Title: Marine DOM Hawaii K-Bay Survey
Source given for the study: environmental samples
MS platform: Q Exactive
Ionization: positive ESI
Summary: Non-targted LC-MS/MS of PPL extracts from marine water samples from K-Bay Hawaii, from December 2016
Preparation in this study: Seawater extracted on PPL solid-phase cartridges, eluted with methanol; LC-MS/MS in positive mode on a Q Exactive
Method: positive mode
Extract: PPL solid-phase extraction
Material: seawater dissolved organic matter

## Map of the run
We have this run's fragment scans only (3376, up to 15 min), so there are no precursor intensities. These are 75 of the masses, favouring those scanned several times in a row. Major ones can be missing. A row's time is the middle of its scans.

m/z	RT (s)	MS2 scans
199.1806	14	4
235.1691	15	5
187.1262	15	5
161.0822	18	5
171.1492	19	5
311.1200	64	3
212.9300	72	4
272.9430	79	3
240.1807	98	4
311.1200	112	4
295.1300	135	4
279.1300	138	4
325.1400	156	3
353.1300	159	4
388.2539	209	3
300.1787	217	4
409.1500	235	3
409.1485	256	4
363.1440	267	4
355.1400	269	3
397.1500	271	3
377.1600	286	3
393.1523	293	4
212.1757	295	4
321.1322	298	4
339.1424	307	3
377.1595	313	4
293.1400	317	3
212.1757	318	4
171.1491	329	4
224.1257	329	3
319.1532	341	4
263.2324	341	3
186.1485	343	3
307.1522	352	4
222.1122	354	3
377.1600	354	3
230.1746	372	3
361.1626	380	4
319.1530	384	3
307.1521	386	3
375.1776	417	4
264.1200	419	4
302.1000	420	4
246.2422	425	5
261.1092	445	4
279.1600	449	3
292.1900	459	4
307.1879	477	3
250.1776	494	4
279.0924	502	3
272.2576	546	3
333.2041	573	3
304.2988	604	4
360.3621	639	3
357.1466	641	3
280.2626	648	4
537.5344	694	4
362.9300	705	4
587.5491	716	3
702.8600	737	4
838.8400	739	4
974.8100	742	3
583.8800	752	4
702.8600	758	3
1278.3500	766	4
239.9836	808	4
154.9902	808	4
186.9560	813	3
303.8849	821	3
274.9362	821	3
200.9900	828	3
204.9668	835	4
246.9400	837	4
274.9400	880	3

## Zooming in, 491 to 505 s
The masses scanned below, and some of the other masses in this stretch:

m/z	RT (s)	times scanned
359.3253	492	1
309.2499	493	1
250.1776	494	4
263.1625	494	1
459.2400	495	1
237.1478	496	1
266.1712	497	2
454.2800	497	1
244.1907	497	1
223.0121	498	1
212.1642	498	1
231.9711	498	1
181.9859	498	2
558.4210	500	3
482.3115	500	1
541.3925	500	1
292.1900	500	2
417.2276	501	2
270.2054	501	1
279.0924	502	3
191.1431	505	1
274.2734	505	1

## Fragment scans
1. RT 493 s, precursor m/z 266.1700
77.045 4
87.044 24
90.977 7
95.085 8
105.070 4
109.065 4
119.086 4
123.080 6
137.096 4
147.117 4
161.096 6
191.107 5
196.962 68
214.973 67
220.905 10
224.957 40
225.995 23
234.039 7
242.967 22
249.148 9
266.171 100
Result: Fragments with one fitting formula: 147.117 C11H15+, 119.086 C9H11+, 105.070 C8H9+, 95.085 C7H11+, 87.044 C4H7O2+.

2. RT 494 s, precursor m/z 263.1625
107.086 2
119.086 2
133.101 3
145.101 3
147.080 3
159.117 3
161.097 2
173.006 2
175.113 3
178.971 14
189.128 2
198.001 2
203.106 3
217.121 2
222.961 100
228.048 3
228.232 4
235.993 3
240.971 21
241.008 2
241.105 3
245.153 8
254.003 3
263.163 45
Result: Ion formula C16H23O3+; adduct and structure open. This scan alone may not settle the call. Some main peaks are unassigned, so the spectrum may be mixed.

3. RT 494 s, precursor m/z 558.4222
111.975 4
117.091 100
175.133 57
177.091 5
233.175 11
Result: Tentative composition C27H60NO10+. This scan alone may not settle the call.
Assigned peaks: 117.091 = C6H13O2+ | 175.133 = C9H19O3+ | 177.091 = C11H13O2+ | 233.175 = C12H25O4+
Possible structures for C27H56O10 [M+NH4]+ (probability): PPG (9), CC(O)COC(C)COC(C)COC(C)COC(C)COC(C)COC(C)COC(C)COC(C)CO 0.36 | other 0.64

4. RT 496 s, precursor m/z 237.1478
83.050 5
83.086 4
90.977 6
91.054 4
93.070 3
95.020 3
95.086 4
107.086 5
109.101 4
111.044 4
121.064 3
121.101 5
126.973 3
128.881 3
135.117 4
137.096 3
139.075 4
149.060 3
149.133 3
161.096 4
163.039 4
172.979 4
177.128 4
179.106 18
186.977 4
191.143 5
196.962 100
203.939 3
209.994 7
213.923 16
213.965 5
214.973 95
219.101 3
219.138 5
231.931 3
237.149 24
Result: Ion formula C14H21O3+; adduct and structure open. This scan alone may not settle the call. Some main peaks are unassigned, so the spectrum may be mixed.

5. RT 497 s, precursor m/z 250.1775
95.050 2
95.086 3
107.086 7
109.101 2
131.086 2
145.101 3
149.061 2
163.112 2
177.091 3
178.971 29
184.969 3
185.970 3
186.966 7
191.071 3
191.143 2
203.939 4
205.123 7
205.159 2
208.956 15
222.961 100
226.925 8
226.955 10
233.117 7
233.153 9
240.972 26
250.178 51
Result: Ion formula C13H25NNaO2+; adduct and structure open. This ion alone may not settle the call. Some main peaks are unassigned, so the spectrum may be mixed.

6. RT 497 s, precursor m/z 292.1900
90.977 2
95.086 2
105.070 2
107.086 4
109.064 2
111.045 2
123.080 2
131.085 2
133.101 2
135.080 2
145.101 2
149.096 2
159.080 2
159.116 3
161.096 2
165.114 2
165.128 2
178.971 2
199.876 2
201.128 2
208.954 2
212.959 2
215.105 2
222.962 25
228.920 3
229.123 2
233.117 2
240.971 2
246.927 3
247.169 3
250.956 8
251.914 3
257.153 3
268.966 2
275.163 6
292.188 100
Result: Mass differences fit NH3 to 275.163, H2O + NH3 to 257.153, CH3NO to 247.169. Fragments with one fitting formula: 165.128 C11H17O+, 159.116 C12H15+, 145.101 C11H13+, 133.101 C10H13+, 131.085 C10H11+, 123.080 C8H11O+, 111.045 C6H7O2+, 107.086 C8H11+, 105.070 C8H9+, 95.086 C7H11+.

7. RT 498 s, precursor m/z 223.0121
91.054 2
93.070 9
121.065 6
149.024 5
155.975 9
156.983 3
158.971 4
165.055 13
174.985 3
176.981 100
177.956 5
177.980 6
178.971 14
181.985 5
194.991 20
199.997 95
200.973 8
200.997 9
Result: Likely metal adduct ion.

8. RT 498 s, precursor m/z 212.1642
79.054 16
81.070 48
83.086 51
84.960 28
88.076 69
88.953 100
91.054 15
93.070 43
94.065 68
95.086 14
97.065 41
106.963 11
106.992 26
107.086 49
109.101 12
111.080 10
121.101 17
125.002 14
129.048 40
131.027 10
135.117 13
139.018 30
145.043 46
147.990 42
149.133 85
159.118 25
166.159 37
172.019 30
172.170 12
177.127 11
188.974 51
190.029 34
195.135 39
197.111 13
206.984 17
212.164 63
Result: Ion formula C12H22NO2+; adduct and structure open. This scan alone may not settle the call.
Assigned peaks: 79.054 = C6H7+ (loss of C6H15NO2) | 81.070 = C6H9+ (loss of C6H13NO2) | 83.086 = C6H11+ (loss of C6H11NO2) | 88.076 = C4H10NO+ (loss of C8H12O) | 91.054 = C7H7+ | 93.070 = C7H9+ (loss of C5H13NO2) | 94.065 = C6H8N+ (loss of C6H14O2) | 95.086 = C7H11+ (loss of C5H11NO2) | 97.065 = C6H9O+ (loss of C6H13NO) | 107.086 = C8H11+ (loss of C4H11NO2) | 109.101 = C8H13+ (loss of C4H9NO2) | 111.080 = C7H11O+ (loss of C5H11NO) | 121.101 = C9H13+ (loss of C3H9NO2) | 135.117 = C10H15+ (loss of C2H7NO2) | 149.133 = C11H17+ (loss of CH5NO2) | 159.118 = C12H15+ (loss of 2 H2O + NH3) | 166.159 = C11H20N+ (loss of CH2O2) | 177.127 = C12H17O+ (loss of H2O + NH3) | 212.164 = C12H22NO2+ precursor
Possible structures (probability): azacyclotridecane-2,13-dione, O=C1CCCCCCCCCCC(=O)N1 as [M+H]+ 0.14 | 12-amino-12-oxododecanoic acid, NC(=O)CCCCCCCCCCC(=O)O as [M+H-H2O]+ (in silico) 0.08 | other 0.78

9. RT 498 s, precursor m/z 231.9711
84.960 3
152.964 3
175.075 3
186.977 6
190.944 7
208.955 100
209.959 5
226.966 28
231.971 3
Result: Likely inorganic or metal-containing ion.

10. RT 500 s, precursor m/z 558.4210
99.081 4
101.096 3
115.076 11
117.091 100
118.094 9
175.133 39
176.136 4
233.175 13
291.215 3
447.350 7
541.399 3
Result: Tentatively PPG (9), CC(O)COC(C)COC(C)COC(C)COC(C)COC(C)COC(C)COC(C)COC(C)CO (C27H56O10, [M+NH4]+).
Assigned peaks: 99.081 = C6H11O+ | 115.076 = C6H11O2+ | 117.091 = C6H13O2+ | 175.133 = C9H19O3+ | 233.175 = C12H25O4+
Possible structures for C27H56O10 [M+NH4]+ (probability): PPG (9), CC(O)COC(C)COC(C)COC(C)COC(C)COC(C)COC(C)COC(C)COC(C)CO 0.67 | other 0.33

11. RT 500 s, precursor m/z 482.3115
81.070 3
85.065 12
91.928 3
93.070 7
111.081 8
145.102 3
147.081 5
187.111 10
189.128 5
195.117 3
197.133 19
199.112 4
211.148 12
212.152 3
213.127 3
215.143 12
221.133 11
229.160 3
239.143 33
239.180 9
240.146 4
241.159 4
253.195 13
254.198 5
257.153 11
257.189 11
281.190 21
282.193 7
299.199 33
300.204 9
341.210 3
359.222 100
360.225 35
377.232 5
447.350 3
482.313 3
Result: C26H44NO7+; most likely C26H40O7 as [M+NH4]+. No structure assigned. Some main peaks are unassigned, so the spectrum may be mixed.

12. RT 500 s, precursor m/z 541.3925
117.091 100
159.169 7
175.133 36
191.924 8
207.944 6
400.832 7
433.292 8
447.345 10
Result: Appears at about the same time as scan 10, and together they fit one molecule, C27H56O10, as [M+NH4]+ there and [M+H]+ here. So this ion is probably C27H57O10+.
Assigned peaks: 117.091 = C6H13O2+ | 175.133 = C9H19O3+

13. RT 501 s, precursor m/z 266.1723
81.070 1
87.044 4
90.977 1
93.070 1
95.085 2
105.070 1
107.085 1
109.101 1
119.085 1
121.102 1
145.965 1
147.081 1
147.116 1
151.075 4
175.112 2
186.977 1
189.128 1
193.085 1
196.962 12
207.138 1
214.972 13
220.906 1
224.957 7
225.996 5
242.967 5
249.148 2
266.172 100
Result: Ion formula C13H25NNaO3+; adduct and structure open. This ion alone may not settle the call.

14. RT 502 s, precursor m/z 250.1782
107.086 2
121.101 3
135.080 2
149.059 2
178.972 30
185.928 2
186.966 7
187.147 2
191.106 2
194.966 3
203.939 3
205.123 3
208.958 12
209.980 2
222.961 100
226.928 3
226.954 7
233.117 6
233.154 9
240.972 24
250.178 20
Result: Tentative composition C13H25NNaO2+. This ion alone may not settle the call. Some main peaks are unassigned, so the spectrum may be mixed.

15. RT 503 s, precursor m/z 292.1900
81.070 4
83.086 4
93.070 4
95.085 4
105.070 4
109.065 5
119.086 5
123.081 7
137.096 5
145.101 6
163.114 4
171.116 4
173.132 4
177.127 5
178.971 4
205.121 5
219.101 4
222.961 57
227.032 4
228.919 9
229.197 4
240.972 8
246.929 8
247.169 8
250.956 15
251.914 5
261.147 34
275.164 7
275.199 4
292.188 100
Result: Mass differences fit NH3 to 275.164, CH3NO to 247.169. Fragments with one fitting formula: 173.132 C13H17+, 171.116 C13H15+, 145.101 C11H13+, 137.096 C9H13O+, 123.081 C8H11O+, 119.086 C9H11+, 109.065 C7H9O+, 105.070 C8H9+, 95.085 C7H11+, 93.070 C7H9+, 83.086 C6H11+, 81.070 C6H9+.

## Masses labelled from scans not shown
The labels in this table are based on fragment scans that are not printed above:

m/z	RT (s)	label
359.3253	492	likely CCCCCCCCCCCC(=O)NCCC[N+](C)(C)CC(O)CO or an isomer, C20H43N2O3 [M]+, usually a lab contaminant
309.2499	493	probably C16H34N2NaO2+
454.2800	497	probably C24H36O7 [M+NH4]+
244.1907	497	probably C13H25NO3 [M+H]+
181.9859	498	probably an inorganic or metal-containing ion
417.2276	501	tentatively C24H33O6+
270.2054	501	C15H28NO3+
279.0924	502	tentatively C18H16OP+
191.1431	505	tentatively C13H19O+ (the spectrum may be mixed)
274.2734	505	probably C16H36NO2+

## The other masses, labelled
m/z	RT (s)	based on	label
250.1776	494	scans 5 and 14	probably C13H25NNaO2+ (the spectrum may be mixed)
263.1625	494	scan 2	probably C16H23O3+ (the spectrum may be mixed)
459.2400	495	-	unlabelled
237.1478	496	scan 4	probably C14H21O3+ (the spectrum may be mixed)
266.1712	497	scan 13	probably C13H25NNaO3+
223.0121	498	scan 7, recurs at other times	probably a metal adduct ion (perhaps background, or a peak's tail)
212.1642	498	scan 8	probably C12H22NO2+
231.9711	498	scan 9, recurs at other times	probably an inorganic or metal-containing ion (perhaps background, or a peak's tail)
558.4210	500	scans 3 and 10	tentatively PPG (9), C27H56O10 [M+NH4]+, usually a lab contaminant
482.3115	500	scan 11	probably C26H40O7 [M+NH4]+ (the spectrum may be mixed)
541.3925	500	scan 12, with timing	probably [M+H]+ of the molecule that gives 558.4210 (tentatively PPG (9)), usually a lab contaminant
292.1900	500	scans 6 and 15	unlabelled

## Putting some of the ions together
- At 500 s, 2 masses probably come from one molecule, tentatively PPG (9) (C27H56O10), usually a lab contaminant: 558.4210 [M+NH4]+ and 541.3925 [M+H]+.